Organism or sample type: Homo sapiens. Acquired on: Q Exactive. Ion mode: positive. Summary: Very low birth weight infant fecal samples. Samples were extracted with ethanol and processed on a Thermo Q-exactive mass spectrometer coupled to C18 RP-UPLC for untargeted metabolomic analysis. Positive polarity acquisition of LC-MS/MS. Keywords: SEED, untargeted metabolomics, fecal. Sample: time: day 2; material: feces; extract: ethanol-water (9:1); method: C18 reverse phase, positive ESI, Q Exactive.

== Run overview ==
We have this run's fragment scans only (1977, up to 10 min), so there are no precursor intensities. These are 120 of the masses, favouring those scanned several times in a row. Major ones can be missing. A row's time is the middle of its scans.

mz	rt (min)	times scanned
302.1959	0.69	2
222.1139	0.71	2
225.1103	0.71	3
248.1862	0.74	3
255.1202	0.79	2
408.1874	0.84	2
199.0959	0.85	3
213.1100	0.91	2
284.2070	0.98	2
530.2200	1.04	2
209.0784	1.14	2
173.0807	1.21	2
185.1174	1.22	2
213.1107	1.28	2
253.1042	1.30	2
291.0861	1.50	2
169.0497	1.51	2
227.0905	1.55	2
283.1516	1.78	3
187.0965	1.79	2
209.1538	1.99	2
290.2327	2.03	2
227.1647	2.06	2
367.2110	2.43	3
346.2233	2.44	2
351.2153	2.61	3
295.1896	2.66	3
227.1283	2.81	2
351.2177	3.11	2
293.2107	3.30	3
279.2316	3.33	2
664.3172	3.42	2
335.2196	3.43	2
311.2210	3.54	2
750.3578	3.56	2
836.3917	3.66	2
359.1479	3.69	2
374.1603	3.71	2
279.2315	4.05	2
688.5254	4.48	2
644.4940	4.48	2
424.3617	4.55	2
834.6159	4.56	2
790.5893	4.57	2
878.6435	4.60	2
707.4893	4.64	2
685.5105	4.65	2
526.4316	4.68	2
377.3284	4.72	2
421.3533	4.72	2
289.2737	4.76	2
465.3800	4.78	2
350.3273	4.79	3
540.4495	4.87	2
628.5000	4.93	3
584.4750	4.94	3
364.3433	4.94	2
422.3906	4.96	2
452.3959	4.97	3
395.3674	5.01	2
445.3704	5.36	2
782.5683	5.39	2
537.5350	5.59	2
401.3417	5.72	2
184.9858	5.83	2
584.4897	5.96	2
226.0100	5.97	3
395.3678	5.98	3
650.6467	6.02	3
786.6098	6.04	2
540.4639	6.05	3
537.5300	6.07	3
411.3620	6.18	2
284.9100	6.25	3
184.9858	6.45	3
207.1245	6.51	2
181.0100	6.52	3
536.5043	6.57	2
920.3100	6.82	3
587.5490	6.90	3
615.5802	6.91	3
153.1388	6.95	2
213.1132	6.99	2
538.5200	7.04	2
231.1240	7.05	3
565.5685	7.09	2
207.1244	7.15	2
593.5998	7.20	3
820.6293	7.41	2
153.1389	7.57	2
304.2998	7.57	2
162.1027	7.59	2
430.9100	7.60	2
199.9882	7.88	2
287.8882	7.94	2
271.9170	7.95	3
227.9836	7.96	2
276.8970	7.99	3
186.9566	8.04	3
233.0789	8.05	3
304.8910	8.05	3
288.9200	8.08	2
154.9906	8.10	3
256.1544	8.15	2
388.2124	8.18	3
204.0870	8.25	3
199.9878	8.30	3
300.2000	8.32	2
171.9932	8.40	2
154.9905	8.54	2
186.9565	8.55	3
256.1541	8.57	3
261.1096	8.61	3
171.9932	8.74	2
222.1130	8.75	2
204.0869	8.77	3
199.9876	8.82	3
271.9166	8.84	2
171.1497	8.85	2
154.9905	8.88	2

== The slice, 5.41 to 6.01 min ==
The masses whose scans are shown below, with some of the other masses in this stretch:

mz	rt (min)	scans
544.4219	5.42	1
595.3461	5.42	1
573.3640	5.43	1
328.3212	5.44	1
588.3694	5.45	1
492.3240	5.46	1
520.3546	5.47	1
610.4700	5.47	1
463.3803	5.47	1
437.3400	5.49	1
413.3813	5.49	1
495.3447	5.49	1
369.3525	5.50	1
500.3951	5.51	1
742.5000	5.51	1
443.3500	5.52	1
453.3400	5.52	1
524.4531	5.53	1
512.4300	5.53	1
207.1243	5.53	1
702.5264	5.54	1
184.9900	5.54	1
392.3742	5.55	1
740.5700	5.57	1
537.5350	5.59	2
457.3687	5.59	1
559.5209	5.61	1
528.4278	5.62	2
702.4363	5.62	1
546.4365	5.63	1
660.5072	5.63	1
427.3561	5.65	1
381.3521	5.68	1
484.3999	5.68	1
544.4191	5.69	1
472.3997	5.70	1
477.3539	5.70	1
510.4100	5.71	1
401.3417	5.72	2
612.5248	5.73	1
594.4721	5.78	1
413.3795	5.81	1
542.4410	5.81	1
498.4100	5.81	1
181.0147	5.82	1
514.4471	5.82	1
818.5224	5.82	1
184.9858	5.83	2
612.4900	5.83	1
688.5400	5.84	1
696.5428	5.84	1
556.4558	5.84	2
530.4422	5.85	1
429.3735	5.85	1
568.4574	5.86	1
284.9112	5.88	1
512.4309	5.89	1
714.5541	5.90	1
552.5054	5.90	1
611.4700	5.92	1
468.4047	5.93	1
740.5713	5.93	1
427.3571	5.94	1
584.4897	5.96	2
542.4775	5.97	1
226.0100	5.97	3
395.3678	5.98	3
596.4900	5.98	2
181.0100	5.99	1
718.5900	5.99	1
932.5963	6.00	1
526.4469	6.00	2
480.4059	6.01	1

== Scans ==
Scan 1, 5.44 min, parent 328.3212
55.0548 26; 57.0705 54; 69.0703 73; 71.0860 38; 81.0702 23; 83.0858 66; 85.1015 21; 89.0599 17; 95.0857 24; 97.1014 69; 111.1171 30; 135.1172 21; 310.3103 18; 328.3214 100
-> Ion formula C20H42NO2+; adduct and structure open. Class: Fatty Acyls.
Peak assignments: 328.3214 precursor; 310.3103 C20H40NO+ (loss of H2O); 135.1172 C10H15+; 111.1171 C8H15+; 97.1014 C7H13+; 95.0857 C7H11+; 85.1015 C6H13+; 83.0858 C6H11+; 81.0702 C6H9+; 71.0860 C5H11+; 69.0703 C5H9+; 57.0705 C4H9+; 55.0548 C4H7+

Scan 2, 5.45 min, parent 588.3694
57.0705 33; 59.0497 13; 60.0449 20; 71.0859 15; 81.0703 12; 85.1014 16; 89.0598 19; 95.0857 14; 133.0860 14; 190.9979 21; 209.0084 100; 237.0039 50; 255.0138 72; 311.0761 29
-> Candidate ion formulas, none certain: C30H55NO8P+ 0.08. Fragments with one fitting formula: 95.0857 C7H11+, 89.0598 C4H9O2+, 85.1014 C6H13+, 81.0703 C6H9+, 71.0859 C5H11+, 60.0449 C2H6NO+, 59.0497 C3H7O+, 57.0705 C4H9+.

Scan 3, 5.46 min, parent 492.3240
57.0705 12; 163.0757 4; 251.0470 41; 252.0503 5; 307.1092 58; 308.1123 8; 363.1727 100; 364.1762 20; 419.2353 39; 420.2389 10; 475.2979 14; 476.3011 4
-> Tentatively bis(2,4-ditert-butylphenyl) hydrogen phosphate, CC(C)(C)c1ccc(OP(=O)(O)Oc2ccc(C(C)(C)C)cc2C(C)(C)C)c(C(C)(C)C)c1 (C28H43O4P, [M+NH4]+). Class: Organic phosphoric acids and derivatives.
Peak assignments: 475.2979 C28H44O4P+ (loss of NH3); 419.2353 C24H36O4P+ (loss of C4H11N); 363.1727 C20H28O4P+ (loss of C8H19N); 307.1092 C16H20O4P+ (loss of C12H27N); 251.0470 C12H12O4P+; 57.0705 C4H9+
Candidates for C28H43O4P [M+NH4]+, with the chance of each: bis(2,4-ditert-butylphenyl) hydrogen phosphate, CC(C)(C)c1ccc(OP(=O)(O)Oc2ccc(C(C)(C)C)cc2C(C)(C)C)c(C(C)(C)C)c1: 0.64; bis(2,6-ditert-butylphenyl) hydrogen phosphate, CC(C)(C)c1cccc(C(C)(C)C)c1OP(=O)(O)Oc1c(C(C)(C)C)cccc1C(C)(C)C: 0.04; bis(3,5-ditert-butylphenyl) hydrogen phosphate, CC(C)(C)c1cc(OP(=O)(O)Oc2cc(C(C)(C)C)cc(C(C)(C)C)c2)cc(C(C)(C)C)c1: 0.03; something else: 0.29

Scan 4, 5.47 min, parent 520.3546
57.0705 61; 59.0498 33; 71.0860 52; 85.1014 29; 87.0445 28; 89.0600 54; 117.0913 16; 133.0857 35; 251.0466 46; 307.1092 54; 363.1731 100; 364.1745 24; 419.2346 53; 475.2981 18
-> C30H51NO4P+; most likely C30H47O4P as [M+NH4]+. No structure assigned.
Peak assignments: 475.2981 C28H44O4P+ (loss of C2H7N); 419.2346 C24H36O4P+ (loss of C6H15N); 363.1731 C20H28O4P+ (loss of C10H23N); 307.1092 C16H20O4P+; 251.0466 C12H12O4P+; 85.1014 C6H13+; 71.0860 C5H11+; 59.0498 C3H7O+; 57.0705 C4H9+
Candidates for C30H47O4P [M+NH4]+, with the chance of each: bis(2,4-ditert-butylphenyl) ethyl phosphate, CCOP(=O)(Oc1ccc(C(C)(C)C)cc1C(C)(C)C)Oc1ccc(C(C)(C)C)cc1C(C)(C)C: 0.45; something else: 0.55

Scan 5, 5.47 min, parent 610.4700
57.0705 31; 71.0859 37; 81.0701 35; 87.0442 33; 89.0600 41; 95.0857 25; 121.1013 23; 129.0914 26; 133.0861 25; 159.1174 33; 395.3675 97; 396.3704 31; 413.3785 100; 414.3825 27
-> Best ion formula, uncertain: C35H64NO7+.
Peak assignments: 413.3785 C29H49O+ (loss of C6H15NO6); 159.1174 C12H15+; 129.0914 C7H13O2+; 121.1013 C9H13+; 95.0857 C7H11+; 87.0442 C4H7O2+; 81.0701 C6H9+; 71.0859 C5H11+; 57.0705 C4H9+

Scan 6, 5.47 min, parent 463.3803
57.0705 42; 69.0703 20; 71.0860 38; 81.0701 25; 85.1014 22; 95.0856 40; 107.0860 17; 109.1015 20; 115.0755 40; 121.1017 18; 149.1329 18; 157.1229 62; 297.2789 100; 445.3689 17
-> C29H51O4+; most likely C29H50O4 as [M+H]+. No structure assigned. A better scan would help confirm this.
Peak assignments: 445.3689 C29H49O3+ (loss of H2O); 297.2789 C19H37O2+ (loss of C10H14O2); 157.1229 C9H17O2+; 149.1329 C11H17+; 121.1017 C9H13+; 115.0755 C6H11O2+; 109.1015 C8H13+; 107.0860 C8H11+; 95.0856 C7H11+; 85.1014 C6H13+; 81.0701 C6H9+; 71.0860 C5H11+; 69.0703 C5H9+; 57.0705 C4H9+
Candidates for C29H50O4 [M+H]+, with the chance of each: CCC(CCC(C)C1CCC2C3COC(=O)C4CC(O)C(O)CC4(C)C3CCC12C)C(C)C: 0.25; 5alpha,6beta-dihydroxycholestan-3beta-yl acetate, CC(=O)OC1CCC2(C)C3CCC4(C)C(C(C)CCCC(C)C)CCC4C3CC(O)C2(O)C1: 0.13; CC(=O)OC1CC2C3CCC(C(C)CCCC(C)C)C3(C)CCC2C2(C)CCC(O)CC12O: 0.04; something else: 0.58

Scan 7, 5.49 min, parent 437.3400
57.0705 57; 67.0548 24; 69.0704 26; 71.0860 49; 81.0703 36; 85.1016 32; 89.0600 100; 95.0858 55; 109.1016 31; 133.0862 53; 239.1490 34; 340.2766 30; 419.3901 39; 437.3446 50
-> Fragments with one fitting formula: 109.1016 C8H13+, 95.0858 C7H11+, 89.0600 C4H9O2+, 85.1016 C6H13+, 81.0703 C6H9+, 71.0860 C5H11+, 69.0704 C5H9+, 67.0548 C5H7+, 57.0705 C4H9+.

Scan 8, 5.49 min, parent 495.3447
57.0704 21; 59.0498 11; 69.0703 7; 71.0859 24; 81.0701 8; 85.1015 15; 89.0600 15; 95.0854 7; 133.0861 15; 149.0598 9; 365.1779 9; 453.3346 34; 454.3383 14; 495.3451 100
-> C30H48NaO4+; most likely C30H48O4 as [M+Na]+. No structure assigned.
Peak assignments: 495.3451 precursor; 453.3346 C28H46NaO3+ (loss of C2H2O); 149.0598 C9H9O2+; 95.0854 C7H11+; 85.1015 C6H13+; 81.0701 C6H9+; 71.0859 C5H11+; 69.0703 C5H9+; 59.0498 C3H7O+; 57.0704 C4H9+
Candidates for C30H48O4 [M+Na]+, with the chance of each: CC(=O)Oc1cccc(CC=C(C)CCCC(C)CCCC(C)CCCC(C)C)c1OC(C)=O: 0.08; CC(=O)Oc1ccc(CC=C(C)CCCC(C)CCCC(C)CCCC(C)C)cc1OC(C)=O: 0.06; CC(=O)Oc1ccc(OC(C)=O)c(CC=C(C)CCCC(C)CCCC(C)CCCC(C)C)c1: 0.05; something else: 0.81

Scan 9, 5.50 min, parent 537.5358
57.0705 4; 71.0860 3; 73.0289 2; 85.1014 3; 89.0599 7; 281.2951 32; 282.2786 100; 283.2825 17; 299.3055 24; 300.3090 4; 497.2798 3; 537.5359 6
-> [M+H]+ of C34H68N2O2; a weak lead is N-[2-(hexadecanoylamino)ethyl]hexadecanamide, CCCCCCCCCCCCCCCC(=O)NCCNC(=O)CCCCCCCCCCCCCCC or something close to it. Class: Fatty Acyls.
Peak assignments: 537.5359 precursor; 299.3055 C18H39N2O+; 282.2786 C18H36NO+; 281.2951 C18H37N2+

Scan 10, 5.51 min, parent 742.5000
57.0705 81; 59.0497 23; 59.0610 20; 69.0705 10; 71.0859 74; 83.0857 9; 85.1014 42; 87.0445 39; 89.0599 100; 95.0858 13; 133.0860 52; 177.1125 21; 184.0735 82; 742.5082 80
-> Fragments with one fitting formula: 95.0858 C7H11+, 89.0599 C4H9O2+, 87.0445 C4H7O2+, 85.1014 C6H13+, 83.0857 C6H11+, 71.0859 C5H11+, 69.0705 C5H9+, 59.0610 C2H7N2+, 59.0497 C3H7O+, 57.0705 C4H9+.

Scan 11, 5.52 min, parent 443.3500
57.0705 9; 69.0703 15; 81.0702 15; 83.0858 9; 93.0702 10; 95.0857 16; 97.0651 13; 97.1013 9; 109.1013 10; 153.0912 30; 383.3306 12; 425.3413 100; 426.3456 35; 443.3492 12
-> C29H47O3+; most likely C29H46O3 as [M+H]+. No structure assigned.
Peak assignments: 443.3492 precursor; 425.3413 C29H45O2+ (loss of H2O); 383.3306 C27H43O+ (loss of C2H4O2); 153.0912 C9H13O2+; 109.1013 C8H13+; 97.1013 C7H13+; 97.0651 C6H9O+; 95.0857 C7H11+; 93.0702 C7H9+; 83.0858 C6H11+; 81.0702 C6H9+; 69.0703 C5H9+; 57.0705 C4H9+
Candidates for C29H46O3 [M+H]+, with the chance of each: 7-Oxocholesteryl acetate, CC(=O)OC1CCC2(C)C(=CC(=O)C3C2CCC2(C)C(C(C)CCCC(C)C)CCC32)C1: 0.24; CC(=O)C1(O)CCC2(C)C(=CC(=O)C3C2CCC2(C)C(C(C)CCCC(C)C)CCC32)C1: 0.04; something else: 0.72

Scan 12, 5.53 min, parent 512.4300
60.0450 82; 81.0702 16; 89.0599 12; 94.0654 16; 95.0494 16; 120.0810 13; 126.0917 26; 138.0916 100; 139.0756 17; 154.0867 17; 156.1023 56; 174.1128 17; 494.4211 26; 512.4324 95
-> Best ion formula, uncertain: C30H58NO5+. A better scan would help confirm this.
Peak assignments: 512.4324 precursor; 494.4211 C30H56NO4+ (loss of H2O); 174.1128 C8H16NO3+; 156.1023 C8H14NO2+; 154.0867 C8H12NO2+; 139.0756 C8H11O2+; 95.0494 C6H7O+; 81.0702 C6H9+

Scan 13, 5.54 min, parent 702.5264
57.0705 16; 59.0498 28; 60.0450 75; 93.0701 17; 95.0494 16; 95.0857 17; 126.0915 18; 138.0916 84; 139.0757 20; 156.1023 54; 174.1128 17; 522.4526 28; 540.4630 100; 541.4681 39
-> Candidate ion formulas, none certain: C42H72NO7+ 0.10. Fragments with one fitting formula: 95.0857 C7H11+, 93.0701 C7H9+, 60.0450 C2H6NO+, 59.0498 C3H7O+, 57.0705 C4H9+.

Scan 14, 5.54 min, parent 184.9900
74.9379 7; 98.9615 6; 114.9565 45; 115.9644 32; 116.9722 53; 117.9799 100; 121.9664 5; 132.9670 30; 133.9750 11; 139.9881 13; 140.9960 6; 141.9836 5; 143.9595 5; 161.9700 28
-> Likely inorganic or metal-containing ion.

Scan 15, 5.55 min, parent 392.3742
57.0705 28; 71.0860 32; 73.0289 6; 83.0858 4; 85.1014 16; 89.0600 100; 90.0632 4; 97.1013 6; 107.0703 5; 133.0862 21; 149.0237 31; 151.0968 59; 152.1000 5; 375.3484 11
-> [M+NH4]+ of C22H46O4; a weak lead is 2-[2-(2-hexadecoxyethoxy)ethoxy]ethanol, CCCCCCCCCCCCCCCCOCCOCCOCCO or something close to it.
Peak assignments: 375.3484 C22H47O4+ (loss of NH3); 151.0968 C6H15O4+; 107.0703 C4H11O3+; 97.1013 C7H13+; 85.1014 C6H13+; 83.0858 C6H11+; 73.0289 C3H5O2+; 71.0860 C5H11+; 57.0705 C4H9+

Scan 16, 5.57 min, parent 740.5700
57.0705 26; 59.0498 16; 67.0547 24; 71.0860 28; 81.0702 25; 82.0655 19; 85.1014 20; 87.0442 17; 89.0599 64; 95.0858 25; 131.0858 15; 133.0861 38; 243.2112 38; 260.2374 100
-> Candidate ion formulas, none certain: C42H78NO9+ 0.35. Fragments with one fitting formula: 131.0858 C10H11+, 95.0858 C7H11+, 89.0599 C4H9O2+, 87.0442 C4H7O2+, 85.1014 C6H13+, 82.0655 C5H8N+, 81.0702 C6H9+, 71.0860 C5H11+, 67.0547 C5H7+, 59.0498 C3H7O+, 57.0705 C4H9+.

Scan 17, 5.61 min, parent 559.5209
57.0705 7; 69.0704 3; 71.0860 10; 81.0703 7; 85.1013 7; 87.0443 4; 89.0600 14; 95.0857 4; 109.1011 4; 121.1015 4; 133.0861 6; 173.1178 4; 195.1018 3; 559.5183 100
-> Appears at about the same time as scan 9, and the two masses fit one molecule, C34H68N2O2, as [M+H]+ there and [M+Na]+ here. That would make the ion C34H68N2NaO2+.
Peak assignments: 559.5183 precursor; 121.1015 C9H13+; 109.1011 C8H13+; 95.0857 C7H11+; 87.0443 C4H7O2+; 85.1013 C6H13+; 81.0703 C6H9+; 71.0860 C5H11+; 69.0704 C5H9+; 57.0705 C4H9+

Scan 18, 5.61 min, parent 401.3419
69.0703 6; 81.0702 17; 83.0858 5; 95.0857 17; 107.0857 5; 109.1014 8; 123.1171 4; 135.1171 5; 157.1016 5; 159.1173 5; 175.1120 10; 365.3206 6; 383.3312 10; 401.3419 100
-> Likely 7-Oxocholesterol, CC(C)CCCC(C)C1CCC2C3C(=O)C=C4CC(O)CCC4(C)C3CCC12C or a close isomer (C27H44O2, [M+H]+). Class: Steroids and steroid derivatives.
Peak assignments: 401.3419 precursor; 383.3312 C27H43O+ (loss of H2O); 365.3206 C27H41+ (loss of 2 H2O); 175.1120 C12H15O+; 159.1173 C12H15+; 157.1016 C12H13+; 135.1171 C10H15+; 123.1171 C9H15+; 109.1014 C8H13+; 107.0857 C8H11+; 95.0857 C7H11+; 83.0858 C6H11+; 81.0702 C6H9+; 69.0703 C5H9+
Candidates for C27H44O2 [M+H]+, with the chance of each: 7-Oxocholesterol, CC(C)CCCC(C)C1CCC2C3C(=O)C=C4CC(O)CCC4(C)C3CCC12C: 0.45; CC(C)CCCC(C)C1CCC2C3C(=O)C4OC45CCCCC5(C)C3CCC12C: 0.06; 7-Dehydrocholesterol 5,6-oxide, CC(C)CCCC(C)C1CCC2C3=CC4OC45CC(O)CCC5(C)C3CCC21C: 0.04; something else: 0.45

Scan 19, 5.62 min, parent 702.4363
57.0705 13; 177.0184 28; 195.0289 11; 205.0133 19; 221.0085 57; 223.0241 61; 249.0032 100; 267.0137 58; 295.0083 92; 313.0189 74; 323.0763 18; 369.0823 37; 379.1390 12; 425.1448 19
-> Candidate ion formulas, none certain: C36H65NO10P+ 0.20. Fragments with one fitting formula: 57.0705 C4H9+.

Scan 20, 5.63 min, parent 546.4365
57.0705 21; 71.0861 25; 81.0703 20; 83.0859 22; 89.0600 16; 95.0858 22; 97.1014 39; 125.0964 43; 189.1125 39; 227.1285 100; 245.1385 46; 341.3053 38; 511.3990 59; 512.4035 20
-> C30H60NO7+; most likely C30H56O7 as [M+NH4]+. No structure assigned. Class: Glycerolipids.
Peak assignments: 511.3990 C30H55O6+ (loss of H2O + NH3); 341.3053 C21H41O3+; 245.1385 C12H21O5+; 227.1285 C12H19O4+; 189.1125 C9H17O4+; 125.0964 C8H13O+; 97.1014 C7H13+; 95.0858 C7H11+; 83.0859 C6H11+; 81.0703 C6H9+; 71.0861 C5H11+; 57.0705 C4H9+

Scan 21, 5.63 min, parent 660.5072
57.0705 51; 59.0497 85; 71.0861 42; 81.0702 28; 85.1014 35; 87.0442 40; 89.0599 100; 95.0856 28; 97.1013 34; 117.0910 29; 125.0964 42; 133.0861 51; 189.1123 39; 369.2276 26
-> Best ion formula, uncertain: C36H70NO9+.
Peak assignments: 189.1123 C9H17O4+; 125.0964 C8H13O+; 117.0910 C6H13O2+; 97.1013 C7H13+; 95.0856 C7H11+; 87.0442 C4H7O2+; 85.1014 C6H13+; 81.0702 C6H9+; 71.0861 C5H11+; 59.0497 C3H7O+; 57.0705 C4H9+

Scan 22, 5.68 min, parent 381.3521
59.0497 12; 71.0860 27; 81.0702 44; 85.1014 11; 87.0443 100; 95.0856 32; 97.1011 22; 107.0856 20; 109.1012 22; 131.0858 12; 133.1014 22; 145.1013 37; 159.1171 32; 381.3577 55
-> Fragments with one fitting formula: 159.1171 C12H15+, 145.1013 C11H13+, 133.1014 C10H13+, 131.0858 C10H11+, 109.1012 C8H13+, 107.0856 C8H11+, 97.1011 C7H13+, 95.0856 C7H11+, 87.0443 C4H7O2+, 85.1014 C6H13+, 81.0702 C6H9+, 71.0860 C5H11+, 59.0497 C3H7O+.

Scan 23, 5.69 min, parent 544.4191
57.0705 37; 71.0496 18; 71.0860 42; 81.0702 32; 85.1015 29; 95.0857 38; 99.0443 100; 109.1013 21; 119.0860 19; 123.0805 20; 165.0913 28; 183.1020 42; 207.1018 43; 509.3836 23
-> C30H58NO7+; most likely C30H54O7 as [M+NH4]+. No structure assigned.
Peak assignments: 509.3836 C30H53O6+ (loss of H2O + NH3); 207.1018 C12H15O3+; 183.1020 C10H15O3+; 165.0913 C10H13O2+; 123.0805 C8H11O+; 119.0860 C9H11+; 109.1013 C8H13+; 99.0443 C5H7O2+; 95.0857 C7H11+; 85.1015 C6H13+; 81.0702 C6H9+; 71.0860 C5H11+; 71.0496 C4H7O+; 57.0705 C4H9+

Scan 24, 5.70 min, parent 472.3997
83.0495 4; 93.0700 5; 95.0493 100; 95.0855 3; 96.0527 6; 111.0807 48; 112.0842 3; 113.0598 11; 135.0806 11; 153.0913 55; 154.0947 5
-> Best ion formula, uncertain: C27H54NO5+. A better scan would help confirm this.
Peak assignments: 153.0913 C9H13O2+; 135.0806 C9H11O+; 113.0598 C6H9O2+; 111.0807 C7H11O+; 95.0493 C6H7O+; 93.0700 C7H9+; 83.0495 C5H7O+

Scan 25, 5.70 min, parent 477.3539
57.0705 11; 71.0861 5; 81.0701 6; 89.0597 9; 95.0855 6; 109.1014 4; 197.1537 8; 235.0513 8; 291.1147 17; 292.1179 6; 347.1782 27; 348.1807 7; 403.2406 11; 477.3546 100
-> Best ion formula, uncertain: C27H50NaO5+. A better scan would help confirm this.

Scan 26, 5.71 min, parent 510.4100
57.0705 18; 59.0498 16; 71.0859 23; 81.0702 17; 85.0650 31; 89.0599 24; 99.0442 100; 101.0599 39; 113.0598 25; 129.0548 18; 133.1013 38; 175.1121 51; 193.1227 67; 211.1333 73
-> Fragments with one fitting formula: 133.1013 C10H13+, 89.0599 C4H9O2+, 81.0702 C6H9+, 71.0859 C5H11+, 59.0498 C3H7O+, 57.0705 C4H9+.

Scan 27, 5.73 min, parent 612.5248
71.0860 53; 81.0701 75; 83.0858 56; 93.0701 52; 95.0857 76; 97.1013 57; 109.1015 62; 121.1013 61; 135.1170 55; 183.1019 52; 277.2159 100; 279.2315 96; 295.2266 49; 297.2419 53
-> Best ion formula, uncertain: C36H70NO6+.
Peak assignments: 297.2419 C18H33O3+; 295.2266 C18H31O3+; 279.2315 C18H31O2+; 277.2159 C18H29O2+; 183.1019 C10H15O3+; 135.1170 C10H15+; 121.1013 C9H13+; 109.1015 C8H13+; 97.1013 C7H13+; 95.0857 C7H11+; 93.0701 C7H9+; 83.0858 C6H11+; 81.0701 C6H9+; 71.0860 C5H11+

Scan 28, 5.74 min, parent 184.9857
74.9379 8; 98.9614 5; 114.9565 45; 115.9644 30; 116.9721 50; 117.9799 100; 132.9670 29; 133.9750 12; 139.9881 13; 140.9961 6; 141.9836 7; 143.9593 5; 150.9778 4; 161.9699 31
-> Likely inorganic or metal-containing ion.

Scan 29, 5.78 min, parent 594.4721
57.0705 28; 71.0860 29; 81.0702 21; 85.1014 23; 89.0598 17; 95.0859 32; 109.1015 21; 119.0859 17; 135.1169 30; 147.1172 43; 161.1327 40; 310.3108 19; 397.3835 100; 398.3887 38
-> Daucosterol, CCC(CCC(C)C1CCC2C3CC=C4CC(OC5OC(CO)C(O)C(O)C5O)CCC4(C)C3CCC12C)C(C)C or a close isomer (C35H60O6, [M+NH4]+).
Peak assignments: 397.3835 C29H49+ (loss of C6H15NO6); 310.3108 C20H40NO+; 161.1327 C12H17+; 147.1172 C11H15+; 135.1169 C10H15+; 119.0859 C9H11+; 109.1015 C8H13+; 95.0859 C7H11+; 85.1014 C6H13+; 81.0702 C6H9+; 71.0860 C5H11+; 57.0705 C4H9+
Candidates for C35H60O6 [M+NH4]+, with the chance of each: Daucosterol, CCC(CCC(C)C1CCC2C3CC=C4CC(OC5OC(CO)C(O)C(O)C5O)CCC4(C)C3CCC12C)C(C)C: 0.45; CC(C)C(C)CCC(C)C1CCC2C3=CCC4C(C)C(OC5OC(CO)C(O)C(O)C5O)CCC4(C)C3CCC21C: 0.20; CCC(CCC(C)C1CCC2CC3CC=C4C(OC5OC(CO)C(O)C(O)C5O)CCCC4(C)C3CC21C)C(C)C: 0.06; something else: 0.29

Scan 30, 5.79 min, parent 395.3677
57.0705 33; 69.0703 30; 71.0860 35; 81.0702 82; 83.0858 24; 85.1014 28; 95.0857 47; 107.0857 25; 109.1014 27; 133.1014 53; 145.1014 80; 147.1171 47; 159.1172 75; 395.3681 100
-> C29H47+; most likely C29H50O2 as [M+H-2H2O]+. No structure assigned. Class: Steroids and steroid derivatives.
Peak assignments: 395.3681 precursor; 159.1172 C12H15+; 147.1171 C11H15+; 145.1014 C11H13+; 133.1014 C10H13+; 109.1014 C8H13+; 107.0857 C8H11+; 95.0857 C7H11+; 85.1014 C6H13+; 83.0858 C6H11+; 81.0702 C6H9+; 71.0860 C5H11+; 69.0703 C5H9+; 57.0705 C4H9+

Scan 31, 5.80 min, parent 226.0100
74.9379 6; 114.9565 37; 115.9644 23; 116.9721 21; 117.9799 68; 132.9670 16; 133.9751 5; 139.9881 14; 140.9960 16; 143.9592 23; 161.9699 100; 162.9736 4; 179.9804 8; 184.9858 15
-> Likely inorganic or metal-containing ion.

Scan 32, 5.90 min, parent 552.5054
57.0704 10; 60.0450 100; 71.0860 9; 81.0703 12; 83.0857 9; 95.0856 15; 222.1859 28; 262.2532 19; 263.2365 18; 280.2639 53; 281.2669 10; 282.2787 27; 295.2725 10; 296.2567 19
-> Fragments with one fitting formula: 95.0856 C7H11+, 83.0857 C6H11+, 81.0703 C6H9+, 71.0860 C5H11+, 60.0450 C2H6NO+, 57.0704 C4H9+.

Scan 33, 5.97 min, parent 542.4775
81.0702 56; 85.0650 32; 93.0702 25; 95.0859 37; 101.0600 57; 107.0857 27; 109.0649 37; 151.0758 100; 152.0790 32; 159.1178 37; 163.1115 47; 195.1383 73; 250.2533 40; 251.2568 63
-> Fragments with one fitting formula: 159.1178 C12H15+, 107.0857 C8H11+, 95.0859 C7H11+, 93.0702 C7H9+, 81.0702 C6H9+.

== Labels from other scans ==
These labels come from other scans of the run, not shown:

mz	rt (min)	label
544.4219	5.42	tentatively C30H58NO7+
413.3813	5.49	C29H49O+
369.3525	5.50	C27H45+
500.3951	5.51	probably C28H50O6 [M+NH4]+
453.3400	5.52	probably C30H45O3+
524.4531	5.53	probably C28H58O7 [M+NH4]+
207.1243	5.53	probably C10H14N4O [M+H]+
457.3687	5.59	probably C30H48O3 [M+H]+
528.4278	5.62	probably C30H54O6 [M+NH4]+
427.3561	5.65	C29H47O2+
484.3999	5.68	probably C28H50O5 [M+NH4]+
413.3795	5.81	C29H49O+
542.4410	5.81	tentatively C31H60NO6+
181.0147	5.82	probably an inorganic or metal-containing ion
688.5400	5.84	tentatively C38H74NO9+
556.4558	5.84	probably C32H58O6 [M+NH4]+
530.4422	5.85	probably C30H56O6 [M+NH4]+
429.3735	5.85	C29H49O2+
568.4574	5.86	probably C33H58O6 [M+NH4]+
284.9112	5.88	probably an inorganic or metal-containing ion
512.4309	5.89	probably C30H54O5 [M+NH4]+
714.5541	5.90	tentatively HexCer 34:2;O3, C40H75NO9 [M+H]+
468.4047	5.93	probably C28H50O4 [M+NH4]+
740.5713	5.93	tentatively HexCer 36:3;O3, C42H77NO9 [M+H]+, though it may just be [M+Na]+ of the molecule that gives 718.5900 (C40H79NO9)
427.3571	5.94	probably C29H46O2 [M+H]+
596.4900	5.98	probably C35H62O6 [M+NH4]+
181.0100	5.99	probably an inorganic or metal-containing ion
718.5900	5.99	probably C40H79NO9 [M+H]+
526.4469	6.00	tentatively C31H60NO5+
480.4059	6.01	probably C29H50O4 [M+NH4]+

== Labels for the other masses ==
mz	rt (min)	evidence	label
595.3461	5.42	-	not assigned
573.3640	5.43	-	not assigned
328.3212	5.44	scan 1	C20H42NO2+
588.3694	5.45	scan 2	not assigned
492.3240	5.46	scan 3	tentatively bis(2,4-ditert-butylphenyl) hydrogen phosphate, C28H43O4P [M+NH4]+, usually a lab contaminant
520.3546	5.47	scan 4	probably C30H47O4P [M+NH4]+
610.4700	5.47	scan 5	tentatively C35H64NO7+
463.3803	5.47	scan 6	probably C29H50O4 [M+H]+
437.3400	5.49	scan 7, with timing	probably [M+H-2H2O]+ of the molecule that gives 495.3447 (C30H48O4)
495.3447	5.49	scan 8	probably C30H48O4 [M+Na]+
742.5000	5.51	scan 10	not assigned
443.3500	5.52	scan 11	probably C29H46O3 [M+H]+
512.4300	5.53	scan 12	tentatively C30H58NO5+
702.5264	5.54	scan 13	not assigned
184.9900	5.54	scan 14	probably an inorganic or metal-containing ion
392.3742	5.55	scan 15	tentatively 2-[2-(2-hexadecoxyethoxy)ethoxy]ethanol or an isomer, C22H46O4 [M+NH4]+, usually a lab contaminant
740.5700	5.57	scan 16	not assigned
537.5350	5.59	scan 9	tentatively N-[2-(hexadecanoylamino)ethyl]hexadecanamide or an isomer, C34H68N2O2 [M+H]+, usually a lab contaminant
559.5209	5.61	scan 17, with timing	probably [M+Na]+ of the molecule that gives 537.5350 (tentatively N-[2-(hexadecanoylamino)ethyl]hexadecanamide or an isomer), usually a lab contaminant
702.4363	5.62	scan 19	not assigned
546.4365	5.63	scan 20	probably C30H56O7 [M+NH4]+
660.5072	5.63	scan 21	tentatively C36H70NO9+
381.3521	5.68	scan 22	not assigned
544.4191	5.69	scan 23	probably C30H54O7 [M+NH4]+
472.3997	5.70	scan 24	tentatively C27H54NO5+
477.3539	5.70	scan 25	tentatively C27H50NaO5+
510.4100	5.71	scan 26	not assigned
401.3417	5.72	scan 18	likely 7-Oxocholesterol or an isomer, C27H44O2 [M+H]+
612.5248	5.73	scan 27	tentatively C36H70NO6+
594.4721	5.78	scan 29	Daucosterol or an isomer, C35H60O6 [M+NH4]+
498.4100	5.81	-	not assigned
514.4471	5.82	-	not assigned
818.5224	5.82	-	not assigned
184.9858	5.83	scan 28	probably an inorganic or metal-containing ion
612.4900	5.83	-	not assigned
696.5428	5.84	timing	probably [M+H-H2O]+ of the molecule that gives 714.5541 (tentatively HexCer 34:2;O3)
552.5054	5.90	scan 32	not assigned
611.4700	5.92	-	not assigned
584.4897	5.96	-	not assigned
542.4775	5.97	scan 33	not assigned
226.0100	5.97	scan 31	probably an inorganic or metal-containing ion
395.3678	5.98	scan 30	probably C29H50O2 [M+H-2H2O]+
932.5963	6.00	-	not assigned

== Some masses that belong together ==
- At 5.49 min, 2 masses probably come from one molecule, C30H48O4: 495.3447 [M+Na]+ and 437.3400 [M+H-2H2O]+.
- At 5.59 min, 2 masses probably come from one molecule, tentatively N-[2-(hexadecanoylamino)ethyl]hexadecanamide or an isomer (C34H68N2O2), usually a lab contaminant: 537.5350 [M+H]+ and 559.5209 [M+Na]+.
- At 5.90 min, 2 masses probably come from one molecule, tentatively HexCer 34:2;O3 (C40H75NO9): 714.5541 [M+H]+ and 696.5428 [M+H-H2O]+.